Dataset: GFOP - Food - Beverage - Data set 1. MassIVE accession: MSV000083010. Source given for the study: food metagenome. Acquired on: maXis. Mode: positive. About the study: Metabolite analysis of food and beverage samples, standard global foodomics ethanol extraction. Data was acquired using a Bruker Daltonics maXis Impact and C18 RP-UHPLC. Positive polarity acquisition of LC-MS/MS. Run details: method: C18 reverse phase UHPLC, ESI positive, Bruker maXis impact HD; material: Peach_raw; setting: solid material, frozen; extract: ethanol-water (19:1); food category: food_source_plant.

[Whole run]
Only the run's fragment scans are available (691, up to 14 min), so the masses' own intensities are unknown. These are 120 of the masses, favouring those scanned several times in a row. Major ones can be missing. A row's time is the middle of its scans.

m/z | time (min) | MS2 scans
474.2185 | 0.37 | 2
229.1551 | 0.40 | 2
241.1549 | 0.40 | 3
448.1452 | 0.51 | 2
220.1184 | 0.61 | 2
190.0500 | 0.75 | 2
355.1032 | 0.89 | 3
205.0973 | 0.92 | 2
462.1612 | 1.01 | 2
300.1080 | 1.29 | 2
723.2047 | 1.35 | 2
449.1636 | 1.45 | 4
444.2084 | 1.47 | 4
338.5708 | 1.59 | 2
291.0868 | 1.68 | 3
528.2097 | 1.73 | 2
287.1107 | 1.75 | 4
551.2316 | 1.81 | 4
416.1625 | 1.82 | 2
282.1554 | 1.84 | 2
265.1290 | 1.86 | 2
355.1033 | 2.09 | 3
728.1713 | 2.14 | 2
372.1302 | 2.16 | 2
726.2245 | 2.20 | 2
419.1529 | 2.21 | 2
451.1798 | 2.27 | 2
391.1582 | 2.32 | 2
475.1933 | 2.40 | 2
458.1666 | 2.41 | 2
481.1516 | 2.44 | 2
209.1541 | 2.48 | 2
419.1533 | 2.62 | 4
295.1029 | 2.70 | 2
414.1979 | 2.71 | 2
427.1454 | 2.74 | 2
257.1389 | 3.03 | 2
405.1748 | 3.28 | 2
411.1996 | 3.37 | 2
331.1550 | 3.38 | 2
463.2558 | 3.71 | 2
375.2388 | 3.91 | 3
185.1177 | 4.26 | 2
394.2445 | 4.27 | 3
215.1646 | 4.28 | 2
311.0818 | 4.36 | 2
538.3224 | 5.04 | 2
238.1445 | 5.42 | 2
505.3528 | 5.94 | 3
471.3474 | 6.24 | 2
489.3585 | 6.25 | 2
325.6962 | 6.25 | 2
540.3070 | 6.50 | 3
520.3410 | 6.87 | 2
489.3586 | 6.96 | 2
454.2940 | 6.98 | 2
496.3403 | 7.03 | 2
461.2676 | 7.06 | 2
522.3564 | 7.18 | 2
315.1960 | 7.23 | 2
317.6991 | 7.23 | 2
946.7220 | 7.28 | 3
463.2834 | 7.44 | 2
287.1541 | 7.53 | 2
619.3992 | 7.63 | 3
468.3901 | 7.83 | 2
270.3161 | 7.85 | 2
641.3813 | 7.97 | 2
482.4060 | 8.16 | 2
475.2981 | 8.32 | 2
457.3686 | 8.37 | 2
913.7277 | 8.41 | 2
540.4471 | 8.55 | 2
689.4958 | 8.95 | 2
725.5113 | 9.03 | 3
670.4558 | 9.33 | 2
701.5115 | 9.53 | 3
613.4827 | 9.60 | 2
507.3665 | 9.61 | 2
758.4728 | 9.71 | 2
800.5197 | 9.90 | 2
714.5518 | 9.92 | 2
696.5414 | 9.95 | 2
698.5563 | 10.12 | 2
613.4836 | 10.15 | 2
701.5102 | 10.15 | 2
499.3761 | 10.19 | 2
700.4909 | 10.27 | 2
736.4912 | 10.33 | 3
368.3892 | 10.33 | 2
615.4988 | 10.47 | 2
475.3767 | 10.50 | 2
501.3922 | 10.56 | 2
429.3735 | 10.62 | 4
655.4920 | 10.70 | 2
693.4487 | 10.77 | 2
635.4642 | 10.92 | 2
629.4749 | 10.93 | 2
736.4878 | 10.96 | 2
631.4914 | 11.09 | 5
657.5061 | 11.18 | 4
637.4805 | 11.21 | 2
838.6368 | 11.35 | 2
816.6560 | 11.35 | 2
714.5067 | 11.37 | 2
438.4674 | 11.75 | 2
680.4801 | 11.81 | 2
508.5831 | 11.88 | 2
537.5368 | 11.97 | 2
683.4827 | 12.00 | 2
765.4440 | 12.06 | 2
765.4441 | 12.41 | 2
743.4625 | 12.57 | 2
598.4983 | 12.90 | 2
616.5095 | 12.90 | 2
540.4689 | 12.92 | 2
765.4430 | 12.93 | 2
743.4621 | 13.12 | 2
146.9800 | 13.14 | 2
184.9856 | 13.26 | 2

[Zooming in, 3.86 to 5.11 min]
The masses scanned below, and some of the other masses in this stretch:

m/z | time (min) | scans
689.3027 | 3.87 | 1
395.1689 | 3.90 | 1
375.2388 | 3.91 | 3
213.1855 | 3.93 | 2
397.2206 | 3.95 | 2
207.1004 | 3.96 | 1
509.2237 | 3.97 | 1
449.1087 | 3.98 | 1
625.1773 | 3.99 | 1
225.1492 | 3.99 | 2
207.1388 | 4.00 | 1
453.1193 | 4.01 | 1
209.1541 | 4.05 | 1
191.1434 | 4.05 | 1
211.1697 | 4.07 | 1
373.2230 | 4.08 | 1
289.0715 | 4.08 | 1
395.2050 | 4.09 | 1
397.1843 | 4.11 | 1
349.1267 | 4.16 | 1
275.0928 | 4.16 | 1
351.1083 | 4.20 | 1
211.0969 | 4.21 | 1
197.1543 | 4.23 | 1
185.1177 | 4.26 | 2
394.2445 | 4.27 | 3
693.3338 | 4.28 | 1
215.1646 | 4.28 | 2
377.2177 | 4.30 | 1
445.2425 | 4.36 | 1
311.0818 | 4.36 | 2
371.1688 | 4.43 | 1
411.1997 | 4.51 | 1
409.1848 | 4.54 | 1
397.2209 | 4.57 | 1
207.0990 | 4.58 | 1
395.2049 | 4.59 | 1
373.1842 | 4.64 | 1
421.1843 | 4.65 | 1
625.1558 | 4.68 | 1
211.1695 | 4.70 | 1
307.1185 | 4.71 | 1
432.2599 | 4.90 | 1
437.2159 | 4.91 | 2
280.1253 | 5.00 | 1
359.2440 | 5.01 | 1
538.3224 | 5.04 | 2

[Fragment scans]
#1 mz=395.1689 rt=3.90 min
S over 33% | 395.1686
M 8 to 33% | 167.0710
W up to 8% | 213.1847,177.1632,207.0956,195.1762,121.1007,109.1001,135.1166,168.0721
Best ion formula, uncertain: C18H28NaO8+. A better scan would help confirm this. (p = 0.72).
Assigned peaks:
m/z 121.1007 C9H13+
m/z 135.1166 C10H15+
m/z 167.0710 C9H11O3+
m/z 177.1632 C13H21+
m/z 213.1847 C13H25O2+ (loss of C5H3NaO6)
m/z 395.1686 C18H28NaO8+ (precursor)

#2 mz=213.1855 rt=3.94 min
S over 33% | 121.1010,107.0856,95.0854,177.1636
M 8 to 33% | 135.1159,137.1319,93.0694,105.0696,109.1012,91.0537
Composition C13H25O2+; not identified further. (p = 1.00).
Assigned peaks:
m/z 91.0537 C7H7+
m/z 93.0694 C7H9+
m/z 95.0854 C7H11+ (loss of C6H14O2)
m/z 105.0696 C8H9+
m/z 107.0856 C8H11+
m/z 109.1012 C8H13+ (loss of C5H12O2)
m/z 135.1159 C10H15+
m/z 137.1319 C10H17+ (loss of C3H8O2)
m/z 177.1636 C13H21+ (loss of 2 H2O)

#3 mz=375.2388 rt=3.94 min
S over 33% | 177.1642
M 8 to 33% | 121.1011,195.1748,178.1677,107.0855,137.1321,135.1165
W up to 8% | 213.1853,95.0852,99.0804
Tentatively Tsangane L 3-glucoside, CC1=C(CCC(C)O)C(C)(C)CC(OC2OC(CO)C(O)C(O)C2O)C1 or a related isomer (C19H34O7, [M+H]+). (p = 0.65). Class: Prenol lipids.
Structure candidates for C19H34O7 [M+H]+, most likely first:
Tsangane L 3-glucoside, CC1=C(CCC(C)O)C(C)(C)CC(OC2OC(CO)C(O)C(O)C2O)C1, p=0.34
CC1=C(CCC(C)OC2OC(CO)C(O)C(O)C2O)C(C)(C)CC(O)C1, p=0.12
none of these, p=0.54
Assigned peaks:
m/z 95.0852 C7H11+
m/z 99.0804 C6H11O+
m/z 107.0855 C8H11+
m/z 121.1011 C9H13+
m/z 135.1165 C10H15+
m/z 137.1321 C10H17+
m/z 177.1642 C13H21+ (loss of C6H14O7)
m/z 195.1748 C13H23O+ (loss of C6H12O6)
m/z 213.1853 C13H25O2+ (loss of C6H10O5)

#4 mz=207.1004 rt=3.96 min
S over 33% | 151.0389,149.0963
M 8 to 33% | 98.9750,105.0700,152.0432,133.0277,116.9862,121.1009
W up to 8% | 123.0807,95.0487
Best ion formula, uncertain: C12H15O3+. (p = 0.71).
Assigned peaks:
m/z 95.0487 C6H7O+ (loss of C6H8O2)
m/z 105.0700 C8H9+ (loss of C4H6O3)
m/z 121.1009 C9H13+ (loss of C3H2O3)
m/z 123.0807 C8H11O+ (loss of C4H4O2)
m/z 133.0277 C8H5O2+ (loss of C4H10O)
m/z 149.0963 C10H13O+ (loss of C2H2O2)
m/z 151.0389 C8H7O3+ (loss of C4H8)

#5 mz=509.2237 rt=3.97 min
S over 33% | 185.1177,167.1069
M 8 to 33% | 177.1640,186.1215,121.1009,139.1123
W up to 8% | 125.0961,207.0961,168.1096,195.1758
Best ion formula, uncertain: C22H37O13+. (p = 0.80).
Assigned peaks:
m/z 121.1009 C9H13+
m/z 125.0961 C8H13O+
m/z 139.1123 C9H15O+
m/z 167.1069 C10H15O2+
m/z 177.1640 C13H21+
m/z 185.1177 C10H17O3+

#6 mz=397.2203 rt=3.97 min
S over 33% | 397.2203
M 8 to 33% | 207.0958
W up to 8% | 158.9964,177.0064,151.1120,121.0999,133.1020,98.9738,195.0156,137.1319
Comes out with scan 3, and the two masses fit one molecule, C19H34O7, as [M+H]+ there and [M+Na]+ here. The ion is then C19H34NaO7+.

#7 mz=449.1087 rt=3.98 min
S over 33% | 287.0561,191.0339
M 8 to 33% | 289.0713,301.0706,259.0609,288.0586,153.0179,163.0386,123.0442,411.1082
Composition C21H21O11+; not identified further. (p = 0.99).
Assigned peaks:
m/z 123.0442 C7H7O2+
m/z 153.0179 C7H5O4+
m/z 163.0386 C9H7O3+
m/z 191.0339 C10H7O4+
m/z 259.0609 C14H11O5+ (loss of C7H10O6)
m/z 287.0561 C15H11O6+ (loss of C6H10O5)
m/z 289.0713 C15H13O6+ (loss of C6H8O5)
m/z 301.0706 C16H13O6+ (loss of C5H8O5)

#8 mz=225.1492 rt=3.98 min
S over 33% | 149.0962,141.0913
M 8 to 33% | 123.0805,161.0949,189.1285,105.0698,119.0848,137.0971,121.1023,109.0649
Likely formula C13H20O3 ([M+H]+, ion C13H21O3+). (p = 0.96).
Assigned peaks:
m/z 105.0698 C8H9+ (loss of C5H12O3)
m/z 109.0649 C7H9O+ (loss of C6H12O2)
m/z 119.0848 C9H11+ (loss of C4H10O3)
m/z 123.0805 C8H11O+ (loss of C5H10O2)
m/z 141.0913 C8H13O2+ (loss of C5H8O)
m/z 149.0962 C10H13O+ (loss of C3H8O2)

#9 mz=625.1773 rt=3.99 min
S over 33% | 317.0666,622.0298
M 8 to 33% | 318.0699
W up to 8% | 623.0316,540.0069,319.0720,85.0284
Composition C28H33O16+; not identified further. (p = 0.95). Class: Flavonoids. A better scan would help confirm this.
Assigned peaks:
m/z 317.0666 C16H13O7+

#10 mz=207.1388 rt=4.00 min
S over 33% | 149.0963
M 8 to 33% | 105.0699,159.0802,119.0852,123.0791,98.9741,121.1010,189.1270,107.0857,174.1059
Appears at about the same time as scan 8, and the two masses fit one molecule, C13H20O3, as [M+H]+ there and [M+H-H2O]+ here. So this ion is probably C13H19O2+.
Assigned peaks:
m/z 105.0699 C8H9+ (loss of C5H10O2)
m/z 107.0857 C8H11+ (loss of C5H8O2)
m/z 119.0852 C9H11+ (loss of C4H8O2)
m/z 121.1010 C9H13+ (loss of C4H6O2)
m/z 149.0963 C10H13O+ (loss of C3H6O)
m/z 159.0802 C11H11O+
m/z 189.1270 C13H17O+ (loss of H2O)

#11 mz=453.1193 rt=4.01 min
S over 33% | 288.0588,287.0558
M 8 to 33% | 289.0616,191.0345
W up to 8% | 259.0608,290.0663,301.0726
Composition C24H21O9+; not identified further. A better scan would help confirm this.

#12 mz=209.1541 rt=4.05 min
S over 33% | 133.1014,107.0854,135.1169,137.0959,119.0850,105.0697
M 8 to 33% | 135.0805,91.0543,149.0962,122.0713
Composition C13H21O2+; not identified further. (p = 1.00).
Assigned peaks:
m/z 91.0543 C7H7+ (loss of C6H14O2)
m/z 105.0697 C8H9+ (loss of C5H12O2)
m/z 107.0854 C8H11+ (loss of C5H10O2)
m/z 119.0850 C9H11+ (loss of C4H10O2)
m/z 133.1014 C10H13+ (loss of C3H8O2)
m/z 135.0805 C9H11O+ (loss of C4H10O)
m/z 135.1169 C10H15+ (loss of C3H6O2)
m/z 137.0959 C9H13O+ (loss of C4H8O)
m/z 149.0962 C10H13O+ (loss of C3H8O)

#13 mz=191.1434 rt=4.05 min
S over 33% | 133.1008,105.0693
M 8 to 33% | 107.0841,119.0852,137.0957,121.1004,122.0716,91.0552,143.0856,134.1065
Composition C13H19O+; not identified further. (p = 1.00).
Assigned peaks:
m/z 91.0552 C7H7+ (loss of C6H12O)
m/z 105.0693 C8H9+ (loss of C5H10O)
m/z 119.0852 C9H11+ (loss of C4H8O)
m/z 121.1004 C9H13+ (loss of C4H6O)
m/z 122.0716 C8H10O+•
m/z 133.1008 C10H13+ (loss of C3H6O)
m/z 137.0957 C9H13O+ (loss of C4H6)
m/z 143.0856 C11H11+

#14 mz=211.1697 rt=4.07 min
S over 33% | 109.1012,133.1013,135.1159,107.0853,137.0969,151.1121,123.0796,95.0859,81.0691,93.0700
Composition C13H23O2+; not identified further. (p = 1.00).
Assigned peaks:
m/z 81.0691 C6H9+ (loss of C7H14O2)
m/z 93.0700 C7H9+ (loss of C6H14O2)
m/z 95.0859 C7H11+ (loss of C6H12O2)
m/z 107.0853 C8H11+ (loss of C5H12O2)
m/z 109.1012 C8H13+ (loss of C5H10O2)
m/z 123.0796 C8H11O+ (loss of C5H12O)
m/z 133.1013 C10H13+
m/z 135.1159 C10H15+ (loss of C3H8O2)
m/z 137.0969 C9H13O+ (loss of C4H10O)
m/z 151.1121 C10H15O+ (loss of C3H8O)

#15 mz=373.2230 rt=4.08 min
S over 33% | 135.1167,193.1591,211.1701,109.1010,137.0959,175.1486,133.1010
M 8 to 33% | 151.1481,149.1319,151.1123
Likely formula C19H32O7 ([M+H]+, ion C19H33O7+). (p = 0.96). Class: Fatty Acyls.
Structure candidates for C19H32O7 [M+H]+, most likely first:
CC1=CC(=O)CC(C)(C)C1CCC(C)OC1OC(CO)C(O)C(O)C1O, p=0.12
none of these, p=0.88
Assigned peaks:
m/z 109.1010 C8H13+
m/z 133.1010 C10H13+
m/z 135.1167 C10H15+
m/z 137.0959 C9H13O+
m/z 149.1319 C11H17+
m/z 151.1123 C10H15O+
m/z 151.1481 C11H19+
m/z 175.1486 C13H19+ (loss of C6H14O7)
m/z 193.1591 C13H21O+ (loss of C6H12O6)
m/z 211.1701 C13H23O2+ (loss of C6H10O5)

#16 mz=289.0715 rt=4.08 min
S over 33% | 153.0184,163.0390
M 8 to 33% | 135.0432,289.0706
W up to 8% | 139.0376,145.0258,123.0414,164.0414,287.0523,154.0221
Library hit: Eriodictyol; C15H12O6; [M+H]+; O=C1CC(c2ccc(O)c(O)c2)Oc2cc(O)cc(O)c21. The spectrum does not separate it from O=C1c2cc(O)cc(O)c2OCC1c1ccc(O)c(O)c1. Compound class: Phenylpropanoids and polyketides / Flavonoids.
Assigned peaks:
m/z 135.0432 C8H7O2+ (loss of C7H6O4)
m/z 153.0184 C7H5O4+ (loss of C8H8O2)
m/z 163.0390 C9H7O3+ (loss of C6H6O3)
m/z 289.0706 C15H13O6+ (precursor)

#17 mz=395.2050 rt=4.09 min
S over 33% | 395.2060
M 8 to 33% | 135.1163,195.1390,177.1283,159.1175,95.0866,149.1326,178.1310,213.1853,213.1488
Comes out with scan 15, and the two masses fit one molecule, C19H32O7, as [M+H]+ there and [M+Na]+ here. Tentatively Megastigm-5-en-4-one 9-glucoside, CC1=C(CCC(C)OC2OC(CO)C(O)C(O)C2O)C(C)(C)CCC1=O or a related isomer (C19H32O7, [M+Na]+). (p = 0.52). Class: Fatty Acyls. This ion alone may not settle the call.
Assigned peaks:
m/z 135.1163 C10H15+
m/z 149.1326 C11H17+
m/z 159.1175 C12H15+
m/z 213.1488 C12H21O3+ (loss of C7H11NaO4)
m/z 213.1853 C13H25O2+ (loss of C6H7NaO5)
m/z 395.2060 C19H32NaO7+ (precursor)

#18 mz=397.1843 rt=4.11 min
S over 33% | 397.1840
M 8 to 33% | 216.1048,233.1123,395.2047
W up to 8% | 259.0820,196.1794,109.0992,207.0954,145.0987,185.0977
Composition C18H30NaO8+; not identified further. A better scan would help confirm this.

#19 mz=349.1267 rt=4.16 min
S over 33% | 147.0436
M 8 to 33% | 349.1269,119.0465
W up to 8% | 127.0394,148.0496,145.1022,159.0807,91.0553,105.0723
Best ion formula, uncertain: C16H22NaO7+. (p = 0.84).
Assigned peaks:
m/z 119.0465 C6H8NaO+
m/z 127.0394 C6H7O3+
m/z 147.0436 C9H7O2+
m/z 159.0807 C11H11O+ (loss of C5H11NaO6)
m/z 349.1269 C16H22NaO7+ (precursor)

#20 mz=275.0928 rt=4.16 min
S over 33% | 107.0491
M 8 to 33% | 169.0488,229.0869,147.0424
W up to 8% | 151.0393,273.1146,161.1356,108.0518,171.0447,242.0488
C15H14O5, seen as [M+H]+; assigned to phloretin, O=C(CCc1ccc(O)cc1)c1c(O)cc(O)cc1O. (p = 0.90). Class: Linear 1,3-diarylpropanoids.
Structure candidates for C15H14O5 [M+H]+, most likely first:
phloretin, O=C(CCc1ccc(O)cc1)c1c(O)cc(O)cc1O, p=0.90
none of these, p=0.10
Assigned peaks:
m/z 107.0491 C7H7O+ hydroxybenzyl
m/z 151.0393 C8H7O3+ (loss of C7H8O2)
m/z 169.0488 C8H9O4+ (loss of C7H6O)
m/z 171.0447 C11H7O2+ (loss of C4H8O3)
m/z 229.0869 C14H13O3+ (loss of CH2O2)

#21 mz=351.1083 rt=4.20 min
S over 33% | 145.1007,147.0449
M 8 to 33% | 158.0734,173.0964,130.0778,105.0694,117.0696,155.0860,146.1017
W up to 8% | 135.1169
Best ion formula, uncertain: C17H19O8+. (p = 0.79).
Assigned peaks:
m/z 105.0694 C8H9+
m/z 117.0696 C9H9+
m/z 130.0778 C10H10+•
m/z 135.1169 C10H15+
m/z 145.1007 C11H13+
m/z 147.0449 C9H7O2+
m/z 155.0860 C12H11+ (loss of C5H8O8)
m/z 158.0734 C11H10O+•
m/z 173.0964 C12H13O+ (loss of C5H6O7)

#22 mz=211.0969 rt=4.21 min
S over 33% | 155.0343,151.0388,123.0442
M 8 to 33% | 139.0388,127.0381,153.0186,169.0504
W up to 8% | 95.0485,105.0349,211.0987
Likely formula C11H14O4 ([M+H]+, ion C11H15O4+). (p = 0.99). Class: Organooxygen compounds.
Structure candidates for C11H14O4 [M+H]+, most likely first:
phlorisovalerophenone, CC(C)CC(=O)c1c(O)cc(O)cc1O, p=0.33
none of these, p=0.67
Assigned peaks:
m/z 95.0485 C6H7O+ (loss of C5H8O3)
m/z 123.0442 C7H7O2+ (loss of C4H8O2)
m/z 127.0381 C6H7O3+ (loss of C5H8O)
m/z 139.0388 C7H7O3+ (loss of C4H8O)
m/z 151.0388 C8H7O3+ (loss of C3H8O)
m/z 153.0186 C7H5O4+ (loss of C4H10)
m/z 155.0343 C7H7O4+ (loss of C4H8)
m/z 169.0504 C8H9O4+ (loss of C3H6)
m/z 211.0987 C11H15O4+ (precursor)

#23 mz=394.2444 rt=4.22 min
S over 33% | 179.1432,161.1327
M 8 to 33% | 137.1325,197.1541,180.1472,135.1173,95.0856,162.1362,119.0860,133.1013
Likely formula C18H32O8 ([M+NH4]+, ion C18H36NO8+). (p = 0.99).
Assigned peaks:
m/z 95.0856 C7H11+
m/z 119.0860 C9H11+
m/z 133.1013 C10H13+
m/z 135.1173 C10H15+
m/z 137.1325 C10H17+
m/z 161.1327 C12H17+
m/z 179.1432 C12H19O+
m/z 197.1541 C12H21O2+ (loss of C6H15NO6)

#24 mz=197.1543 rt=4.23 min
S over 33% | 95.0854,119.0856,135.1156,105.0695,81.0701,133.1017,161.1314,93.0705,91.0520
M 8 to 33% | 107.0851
Composition C12H21O2+; not identified further. (p = 1.00).
Assigned peaks:
m/z 81.0701 C6H9+ (loss of C6H12O2)
m/z 93.0705 C7H9+ (loss of C5H12O2)
m/z 95.0854 C7H11+ (loss of C5H10O2)
m/z 105.0695 C8H9+
m/z 107.0851 C8H11+ (loss of C4H10O2)
m/z 119.0856 C9H11+
m/z 133.1017 C10H13+

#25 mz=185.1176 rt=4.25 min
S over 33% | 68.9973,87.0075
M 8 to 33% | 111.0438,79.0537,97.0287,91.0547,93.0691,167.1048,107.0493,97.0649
Composition C10H17O3+; not identified further. (p = 1.00).
Assigned peaks:
m/z 68.9973 C3HO2+ (loss of C7H16O)
m/z 79.0537 C6H7+ (loss of C4H10O3)
m/z 87.0075 C3H3O3+ (loss of C7H14)
m/z 91.0547 C7H7+
m/z 93.0691 C7H9+ (loss of C3H8O3)
m/z 97.0287 C5H5O2+ (loss of C5H12O)
m/z 97.0649 C6H9O+ (loss of C4H8O2)
m/z 107.0493 C7H7O+
m/z 111.0438 C6H7O2+ (loss of C4H10O)

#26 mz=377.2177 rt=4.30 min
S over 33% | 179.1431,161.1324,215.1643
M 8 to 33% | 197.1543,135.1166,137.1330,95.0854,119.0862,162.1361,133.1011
Appears at about the same time as scan 23, and together they fit one molecule, C18H32O8, as [M+NH4]+ there and [M+H]+ here. That would make the ion C18H33O8+.
Assigned peaks:
m/z 95.0854 C7H11+
m/z 119.0862 C9H11+
m/z 133.1011 C10H13+
m/z 135.1166 C10H15+
m/z 137.1330 C10H17+
m/z 161.1324 C12H17+
m/z 179.1431 C12H19O+ (loss of C6H14O7)
m/z 197.1543 C12H21O2+ (loss of C6H12O6)
m/z 215.1643 C12H23O3+ (loss of C6H10O5)

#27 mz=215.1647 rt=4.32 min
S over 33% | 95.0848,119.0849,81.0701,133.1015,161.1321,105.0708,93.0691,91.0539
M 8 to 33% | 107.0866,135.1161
Likely formula C12H22O3 ([M+H]+, ion C12H23O3+). (p = 0.82).
Assigned peaks:
m/z 81.0701 C6H9+ (loss of C6H14O3)
m/z 91.0539 C7H7+
m/z 93.0691 C7H9+
m/z 95.0848 C7H11+ (loss of C5H12O3)
m/z 105.0708 C8H9+
m/z 119.0849 C9H11+
m/z 133.1015 C10H13+
m/z 135.1161 C10H15+
m/z 161.1321 C12H17+ (loss of 3 H2O)

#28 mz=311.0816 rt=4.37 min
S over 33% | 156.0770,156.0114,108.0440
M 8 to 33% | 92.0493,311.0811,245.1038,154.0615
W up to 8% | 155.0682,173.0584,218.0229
Likely Sulfadimethoxine, COc1cc(NS(=O)(=O)c2ccc(N)cc2)nc(OC)n1 (C12H14N4O4S, [M+H]+). (p = 0.79). Class: Benzene and substituted derivatives.
Structure candidates for C12H14N4O4S [M+H]+, most likely first:
Sulfadimethoxine, COc1cc(NS(=O)(=O)c2ccc(N)cc2)nc(OC)n1, p=0.79
sulphamoprine, COc1cc(OC)nc(NS(=O)(=O)c2ccc(N)cc2)n1, p=0.09
Sulfadoxine, COc1ncnc(NS(=O)(=O)c2ccc(N)cc2)c1OC, p=0.05
none of these, p=0.07
Assigned peaks:
m/z 92.0493 C6H6N+
m/z 108.0440 C6H6NO+
m/z 154.0615 C6H8N3O2+ (loss of C6H7NO2S)
m/z 156.0114 C6H6NO2S+ (loss of C6H9N3O2)
m/z 156.0770 C6H10N3O2+ (loss of C6H5NO2S)
m/z 218.0229 C6H8N3O4S+ (loss of C6H7N)
m/z 245.1038 C12H13N4O2+ (loss of H2O2S)
m/z 311.0811 C12H15N4O4S+ (precursor)

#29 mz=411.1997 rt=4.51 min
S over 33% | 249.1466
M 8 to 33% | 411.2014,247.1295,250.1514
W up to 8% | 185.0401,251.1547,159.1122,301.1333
Likely formula C19H32O8 ([M+Na]+, ion C19H32NaO8+). (p = 0.99).
Assigned peaks:
m/z 247.1295 C13H20NaO3+ (loss of C6H12O5)
m/z 249.1466 C13H22NaO3+ (loss of C6H10O5)
m/z 411.2014 C19H32NaO8+ (precursor)

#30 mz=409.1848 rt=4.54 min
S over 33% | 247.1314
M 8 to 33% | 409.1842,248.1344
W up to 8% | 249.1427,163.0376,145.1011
Best ion formula, uncertain: C19H30NaO8+. (p = 0.60).
Assigned peaks:
m/z 247.1314 C13H20NaO3+ (loss of C6H10O5)
m/z 409.1842 C19H30NaO8+ (precursor)

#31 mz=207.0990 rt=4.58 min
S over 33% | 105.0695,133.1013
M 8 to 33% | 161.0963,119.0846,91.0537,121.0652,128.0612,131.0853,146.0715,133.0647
Best ion formula, uncertain: C10H16NaO3+. This spectrum alone may not be enough to confirm it. (p = 0.62).
Assigned peaks:
m/z 91.0537 C7H7+
m/z 105.0695 C8H9+
m/z 119.0846 C9H11+
m/z 121.0652 C8H9O+
m/z 131.0853 C10H11+
m/z 133.0647 C9H9O+
m/z 133.1013 C10H13+

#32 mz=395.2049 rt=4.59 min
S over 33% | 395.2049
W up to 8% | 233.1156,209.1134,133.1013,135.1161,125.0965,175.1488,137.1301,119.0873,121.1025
Best ion formula, uncertain: C19H32NaO7+. (p = 0.77).
Assigned peaks:
m/z 125.0965 C8H13O+
m/z 133.1013 C10H13+
m/z 135.1161 C10H15+
m/z 175.1488 C13H19+
m/z 233.1156 C12H18NaO3+ (loss of C7H14O4)
m/z 395.2049 C19H32NaO7+ (precursor)

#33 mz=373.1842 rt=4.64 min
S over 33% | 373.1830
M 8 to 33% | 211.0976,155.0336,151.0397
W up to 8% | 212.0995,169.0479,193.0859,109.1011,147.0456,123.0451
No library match. Formula: undetermined. Low-mass fragments fit 109.1011 C8H13+.

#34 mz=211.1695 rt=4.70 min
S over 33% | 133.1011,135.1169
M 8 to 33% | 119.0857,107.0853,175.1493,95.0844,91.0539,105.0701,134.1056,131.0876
Likely formula C13H22O2 ([M+H]+, ion C13H23O2+). (p = 0.89).
Assigned peaks:
m/z 91.0539 C7H7+
m/z 105.0701 C8H9+
m/z 107.0853 C8H11+ (loss of C5H12O2)
m/z 133.1011 C10H13+
m/z 135.1169 C10H15+ (loss of C3H8O2)

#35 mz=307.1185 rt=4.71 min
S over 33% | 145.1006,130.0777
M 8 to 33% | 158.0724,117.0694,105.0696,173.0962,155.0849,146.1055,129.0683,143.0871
Likely formula C16H18O6 ([M+H]+, ion C16H19O6+). (p = 0.76).
Assigned peaks:
m/z 105.0696 C8H9+
m/z 117.0694 C9H9+ (loss of C7H10O6)
m/z 130.0777 C10H10+•
m/z 145.1006 C11H13+ (loss of C5H6O6)
m/z 155.0849 C12H11+ (loss of C4H8O6)
m/z 158.0724 C11H10O+•
m/z 173.0962 C12H13O+ (loss of C4H6O5)

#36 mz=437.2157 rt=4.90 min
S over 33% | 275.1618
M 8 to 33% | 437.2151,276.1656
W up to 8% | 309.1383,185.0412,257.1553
Likely formula C21H34O8 ([M+Na]+, ion C21H34NaO8+). (p = 0.97).
Assigned peaks:
m/z 185.0412 C6H10NaO5+
m/z 275.1618 C15H24NaO3+ (loss of C6H10O5)
m/z 437.2151 C21H34NaO8+ (precursor)

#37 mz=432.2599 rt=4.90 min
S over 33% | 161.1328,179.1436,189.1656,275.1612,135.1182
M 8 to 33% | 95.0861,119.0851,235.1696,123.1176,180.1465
Appears at about the same time as scan 36, and together they fit one molecule, C21H34O8, as [M+Na]+ there and [M+NH4]+ here. That would make the ion C21H38NO8+.
Assigned peaks:
m/z 95.0861 C7H11+
m/z 119.0851 C9H11+
m/z 123.1176 C9H15+
m/z 161.1328 C12H17+
m/z 179.1436 C12H19O+
m/z 235.1696 C15H23O2+ (loss of C6H15NO6)

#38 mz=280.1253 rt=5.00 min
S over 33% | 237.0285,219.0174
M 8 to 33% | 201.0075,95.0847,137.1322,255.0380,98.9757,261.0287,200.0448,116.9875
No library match. Formula: undetermined. Low-mass fragments fit 95.0847 C7H11+.

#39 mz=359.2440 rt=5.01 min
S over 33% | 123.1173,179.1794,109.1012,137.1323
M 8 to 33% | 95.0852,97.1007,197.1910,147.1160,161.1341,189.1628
Likely formula C19H34O6 ([M+H]+, ion C19H35O6+). (p = 0.72).
Assigned peaks:
m/z 95.0852 C7H11+
m/z 97.1007 C7H13+
m/z 109.1012 C8H13+
m/z 123.1173 C9H15+
m/z 137.1323 C10H17+
m/z 147.1160 C11H15+
m/z 179.1794 C13H23+ (loss of C6H12O6)
m/z 189.1628 C14H21+

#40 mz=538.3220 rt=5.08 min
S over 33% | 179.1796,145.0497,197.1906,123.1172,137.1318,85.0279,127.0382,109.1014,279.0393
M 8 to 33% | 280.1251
Likely formula C25H44O11 ([M+NH4]+, ion C25H48NO11+). (p = 0.95).
Assigned peaks:
m/z 85.0279 C4H5O2+
m/z 109.1014 C8H13+
m/z 123.1172 C9H15+
m/z 127.0382 C6H7O3+
m/z 137.1318 C10H17+
m/z 145.0497 C6H9O4+
m/z 179.1796 C13H23+
m/z 197.1906 C13H25O+
m/z 280.1251 C22H16+•

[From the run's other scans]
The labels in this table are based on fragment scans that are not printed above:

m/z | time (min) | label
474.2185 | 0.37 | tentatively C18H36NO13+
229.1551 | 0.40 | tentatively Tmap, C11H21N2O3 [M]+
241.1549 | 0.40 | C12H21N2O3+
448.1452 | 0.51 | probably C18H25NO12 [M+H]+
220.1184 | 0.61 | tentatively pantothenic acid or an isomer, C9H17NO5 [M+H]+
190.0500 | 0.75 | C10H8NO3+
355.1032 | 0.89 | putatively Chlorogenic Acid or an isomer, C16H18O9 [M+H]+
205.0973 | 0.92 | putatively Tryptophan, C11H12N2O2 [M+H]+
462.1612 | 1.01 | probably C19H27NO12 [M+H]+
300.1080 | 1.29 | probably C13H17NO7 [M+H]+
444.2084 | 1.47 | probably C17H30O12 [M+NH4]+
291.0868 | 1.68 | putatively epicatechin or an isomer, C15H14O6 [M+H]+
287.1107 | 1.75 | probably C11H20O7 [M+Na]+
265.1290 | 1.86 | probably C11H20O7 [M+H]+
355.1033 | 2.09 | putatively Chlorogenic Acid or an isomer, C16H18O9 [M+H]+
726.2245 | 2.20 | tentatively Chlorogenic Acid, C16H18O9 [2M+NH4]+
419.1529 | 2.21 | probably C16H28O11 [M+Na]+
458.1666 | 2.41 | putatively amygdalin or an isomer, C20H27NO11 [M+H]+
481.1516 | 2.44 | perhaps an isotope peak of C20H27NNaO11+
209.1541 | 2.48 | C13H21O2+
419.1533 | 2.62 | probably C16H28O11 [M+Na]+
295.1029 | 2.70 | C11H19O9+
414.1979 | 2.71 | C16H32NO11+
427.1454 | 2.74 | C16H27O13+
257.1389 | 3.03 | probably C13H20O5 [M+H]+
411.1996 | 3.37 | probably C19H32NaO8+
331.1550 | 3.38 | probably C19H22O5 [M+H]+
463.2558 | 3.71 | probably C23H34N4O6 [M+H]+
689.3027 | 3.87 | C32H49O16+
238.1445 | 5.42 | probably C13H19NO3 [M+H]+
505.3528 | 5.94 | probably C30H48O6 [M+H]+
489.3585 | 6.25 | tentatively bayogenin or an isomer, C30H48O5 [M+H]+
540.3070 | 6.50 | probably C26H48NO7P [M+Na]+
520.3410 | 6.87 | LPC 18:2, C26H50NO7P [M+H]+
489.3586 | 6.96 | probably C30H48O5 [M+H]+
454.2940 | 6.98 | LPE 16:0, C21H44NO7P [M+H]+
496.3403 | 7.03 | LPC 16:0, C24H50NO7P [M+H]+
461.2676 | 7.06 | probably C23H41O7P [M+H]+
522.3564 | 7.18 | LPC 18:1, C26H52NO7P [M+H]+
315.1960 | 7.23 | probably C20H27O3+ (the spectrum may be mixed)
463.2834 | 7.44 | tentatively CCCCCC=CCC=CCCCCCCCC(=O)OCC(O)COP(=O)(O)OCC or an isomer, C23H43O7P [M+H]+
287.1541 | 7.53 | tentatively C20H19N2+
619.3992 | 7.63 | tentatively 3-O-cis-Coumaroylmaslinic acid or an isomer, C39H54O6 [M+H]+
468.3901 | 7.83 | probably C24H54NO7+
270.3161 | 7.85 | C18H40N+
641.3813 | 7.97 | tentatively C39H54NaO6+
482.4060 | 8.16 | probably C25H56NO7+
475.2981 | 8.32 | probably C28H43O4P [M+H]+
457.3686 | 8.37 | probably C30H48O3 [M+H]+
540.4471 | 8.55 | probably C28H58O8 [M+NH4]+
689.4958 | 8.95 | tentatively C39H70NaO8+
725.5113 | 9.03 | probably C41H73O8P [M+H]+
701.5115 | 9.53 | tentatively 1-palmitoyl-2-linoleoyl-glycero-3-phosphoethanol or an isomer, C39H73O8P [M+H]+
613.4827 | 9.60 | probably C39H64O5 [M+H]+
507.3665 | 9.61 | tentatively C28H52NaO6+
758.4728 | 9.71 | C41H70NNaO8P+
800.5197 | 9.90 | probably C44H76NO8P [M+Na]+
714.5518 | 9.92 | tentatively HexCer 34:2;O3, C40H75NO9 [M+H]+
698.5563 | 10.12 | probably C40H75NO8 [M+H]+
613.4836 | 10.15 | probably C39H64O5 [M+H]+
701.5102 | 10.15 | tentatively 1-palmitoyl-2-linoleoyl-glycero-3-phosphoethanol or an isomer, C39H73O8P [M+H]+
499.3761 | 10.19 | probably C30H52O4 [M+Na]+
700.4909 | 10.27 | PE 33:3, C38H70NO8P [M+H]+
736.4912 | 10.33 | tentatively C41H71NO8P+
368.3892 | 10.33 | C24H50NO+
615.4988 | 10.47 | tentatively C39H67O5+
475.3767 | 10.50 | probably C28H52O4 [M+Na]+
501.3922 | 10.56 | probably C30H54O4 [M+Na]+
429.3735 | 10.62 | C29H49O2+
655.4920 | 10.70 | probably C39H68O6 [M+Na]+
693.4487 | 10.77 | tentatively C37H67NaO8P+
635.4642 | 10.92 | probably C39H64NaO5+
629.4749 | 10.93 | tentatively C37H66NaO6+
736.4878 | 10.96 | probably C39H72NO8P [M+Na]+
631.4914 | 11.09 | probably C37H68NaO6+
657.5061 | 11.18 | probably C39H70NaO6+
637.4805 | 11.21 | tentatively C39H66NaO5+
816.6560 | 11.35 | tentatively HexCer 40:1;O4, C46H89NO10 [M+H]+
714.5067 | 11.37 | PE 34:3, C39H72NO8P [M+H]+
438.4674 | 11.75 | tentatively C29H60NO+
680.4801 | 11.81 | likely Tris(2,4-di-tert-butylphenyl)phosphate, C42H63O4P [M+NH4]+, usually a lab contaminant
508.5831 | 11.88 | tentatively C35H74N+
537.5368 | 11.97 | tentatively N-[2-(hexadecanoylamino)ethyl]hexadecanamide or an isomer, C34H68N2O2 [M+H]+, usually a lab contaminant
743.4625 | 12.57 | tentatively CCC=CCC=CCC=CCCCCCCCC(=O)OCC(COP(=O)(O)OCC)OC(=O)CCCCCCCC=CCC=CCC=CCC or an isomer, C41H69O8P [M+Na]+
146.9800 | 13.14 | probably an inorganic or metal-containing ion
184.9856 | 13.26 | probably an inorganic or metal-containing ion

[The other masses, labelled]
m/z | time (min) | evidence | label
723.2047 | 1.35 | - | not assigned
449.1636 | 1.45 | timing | probably [M+Na]+ of the molecule that gives 444.2084 (C17H30O12)
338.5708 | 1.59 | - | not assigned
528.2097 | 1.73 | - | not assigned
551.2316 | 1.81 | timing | probably [2M+Na]+ of the molecule that gives 265.1290 (C11H20O7)
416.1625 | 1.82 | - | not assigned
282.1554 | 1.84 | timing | probably [M+NH4]+ of the molecule that gives 265.1290 (C11H20O7)
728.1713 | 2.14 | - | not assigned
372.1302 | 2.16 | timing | probably [M+NH4]+ of the molecule that gives 355.1033 (putatively Chlorogenic Acid or an isomer)
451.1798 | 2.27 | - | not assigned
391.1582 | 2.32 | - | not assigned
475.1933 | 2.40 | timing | probably [M+NH4]+ of the molecule that gives 458.1666 (putatively amygdalin or an isomer)
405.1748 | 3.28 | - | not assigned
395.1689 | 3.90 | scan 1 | tentatively C18H28NaO8+
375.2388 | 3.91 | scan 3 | tentatively Tsangane L 3-glucoside or an isomer, C19H34O7 [M+H]+
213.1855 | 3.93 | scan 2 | C13H25O2+
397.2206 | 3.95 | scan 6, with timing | probably [M+Na]+ of the molecule that gives 375.2388 (tentatively Tsangane L 3-glucoside or an isomer)
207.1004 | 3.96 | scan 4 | tentatively C12H15O3+
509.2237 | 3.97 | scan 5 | tentatively C22H37O13+
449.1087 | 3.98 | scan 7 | C21H21O11+
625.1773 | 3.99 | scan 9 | probably C28H33O16+
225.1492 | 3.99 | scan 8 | probably C13H20O3 [M+H]+
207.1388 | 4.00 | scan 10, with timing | probably [M+H-H2O]+ of the molecule that gives 225.1492 (C13H20O3)
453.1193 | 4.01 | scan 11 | probably C24H21O9+
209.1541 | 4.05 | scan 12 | C13H21O2+
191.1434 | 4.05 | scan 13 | C13H19O+
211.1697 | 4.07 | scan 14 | C13H23O2+
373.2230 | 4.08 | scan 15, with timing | probably [M+H]+ of the molecule that gives 395.2050 (tentatively Megastigm-5-en-4-one 9-glucoside or an isomer)
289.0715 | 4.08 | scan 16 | putatively Eriodictyol or an isomer, C15H12O6 [M+H]+
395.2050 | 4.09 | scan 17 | tentatively Megastigm-5-en-4-one 9-glucoside or an isomer, C19H32O7 [M+Na]+
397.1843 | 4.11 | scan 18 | probably C18H30NaO8+
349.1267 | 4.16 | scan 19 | tentatively C16H22NaO7+
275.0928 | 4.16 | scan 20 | phloretin, C15H14O5 [M+H]+
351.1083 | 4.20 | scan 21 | tentatively C17H19O8+
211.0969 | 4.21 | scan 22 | probably C11H14O4 [M+H]+
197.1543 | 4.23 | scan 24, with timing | probably [M+H-H2O]+ of the molecule that gives 215.1646 (C12H22O3)
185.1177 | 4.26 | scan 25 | C10H17O3+
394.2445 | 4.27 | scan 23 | probably C18H32O8 [M+NH4]+
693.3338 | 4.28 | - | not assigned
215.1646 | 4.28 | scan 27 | probably C12H22O3 [M+H]+
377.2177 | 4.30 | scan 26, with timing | probably [M+H]+ of the molecule that gives 394.2445 (C18H32O8)
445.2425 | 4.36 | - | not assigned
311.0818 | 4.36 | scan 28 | likely Sulfadimethoxine, C12H14N4O4S [M+H]+, often an added standard
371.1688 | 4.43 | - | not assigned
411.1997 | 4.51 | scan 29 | probably C19H32O8 [M+Na]+
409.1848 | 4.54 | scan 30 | tentatively C19H30NaO8+
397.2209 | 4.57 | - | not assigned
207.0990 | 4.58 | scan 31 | tentatively C10H16NaO3+
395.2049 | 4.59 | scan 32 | tentatively C19H32NaO7+
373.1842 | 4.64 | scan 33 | not assigned
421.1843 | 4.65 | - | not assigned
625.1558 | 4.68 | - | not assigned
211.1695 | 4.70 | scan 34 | probably C13H22O2 [M+H]+
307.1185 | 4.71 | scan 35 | probably C16H18O6 [M+H]+
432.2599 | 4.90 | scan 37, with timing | probably [M+NH4]+ of the molecule that gives 437.2159 (C21H34O8)
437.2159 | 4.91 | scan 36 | probably C21H34O8 [M+Na]+
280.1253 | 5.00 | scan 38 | not assigned
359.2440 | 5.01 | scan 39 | probably C19H34O6 [M+H]+
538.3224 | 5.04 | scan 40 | probably C25H44O11 [M+NH4]+
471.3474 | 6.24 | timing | probably [M+H-H2O]+ of the molecule that gives 489.3585 (tentatively bayogenin or an isomer)
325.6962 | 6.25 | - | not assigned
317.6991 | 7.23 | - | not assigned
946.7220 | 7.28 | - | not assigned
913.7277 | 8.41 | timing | probably [2M+H]+ of the molecule that gives 457.3686 (C30H48O3)
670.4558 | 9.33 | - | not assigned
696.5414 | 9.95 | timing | probably [M+H-H2O]+ of the molecule that gives 714.5518 (tentatively HexCer 34:2;O3)
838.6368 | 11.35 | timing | probably [M+Na]+ of the molecule that gives 816.6560 (tentatively HexCer 40:1;O4)
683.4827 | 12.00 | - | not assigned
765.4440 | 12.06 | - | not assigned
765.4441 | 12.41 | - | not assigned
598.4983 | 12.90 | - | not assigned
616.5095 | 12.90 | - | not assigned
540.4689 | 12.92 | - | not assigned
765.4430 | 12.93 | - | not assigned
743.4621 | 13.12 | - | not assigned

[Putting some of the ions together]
- At 1.47 min, 2 masses probably come from one molecule, C17H30O12: 444.2084 [M+NH4]+ and 449.1636 [M+Na]+.
- At 1.86 min, 3 masses probably come from one molecule, C11H20O7: 265.1290 [M+H]+, 282.1554 [M+NH4]+ and 551.2316 [2M+Na]+.
- At 2.09 min, 2 masses probably come from one molecule, putatively Chlorogenic Acid or an isomer (C16H18O9): 355.1033 [M+H]+ and 372.1302 [M+NH4]+.
- At 2.41 min, 2 masses probably come from one molecule, putatively amygdalin or an isomer (C20H27NO11): 458.1666 [M+H]+ and 475.1933 [M+NH4]+.
- At 3.91 min, 2 masses probably come from one molecule, tentatively Tsangane L 3-glucoside or an isomer (C19H34O7): 375.2388 [M+H]+ and 397.2206 [M+Na]+.
- At 3.99 min, 2 masses probably come from one molecule, C13H20O3: 225.1492 [M+H]+ and 207.1388 [M+H-H2O]+.
- At 4.09 min, 2 masses probably come from one molecule, tentatively Megastigm-5-en-4-one 9-glucoside or an isomer (C19H32O7): 395.2050 [M+Na]+ and 373.2230 [M+H]+.
- At 4.27 min, 2 masses probably come from one molecule, C18H32O8: 394.2445 [M+NH4]+ and 377.2177 [M+H]+.
- At 4.28 min, 2 masses probably come from one molecule, C12H22O3: 215.1646 [M+H]+ and 197.1543 [M+H-H2O]+.
- At 4.91 min, 2 masses probably come from one molecule, C21H34O8: 437.2159 [M+Na]+ and 432.2599 [M+NH4]+.
- At 6.25 min, 2 masses probably come from one molecule, tentatively bayogenin or an isomer (C30H48O5): 489.3585 [M+H]+ and 471.3474 [M+H-H2O]+.
- At 8.37 min, 2 masses probably come from one molecule, C30H48O3: 457.3686 [M+H]+ and 913.7277 [2M+H]+.
- At 9.92 min, 2 masses probably come from one molecule, tentatively HexCer 34:2;O3 (C40H75NO9): 714.5518 [M+H]+ and 696.5414 [M+H-H2O]+.
- At 11.35 min, 2 masses probably come from one molecule, tentatively HexCer 40:1;O4 (C46H89NO10): 816.6560 [M+H]+ and 838.6368 [M+Na]+.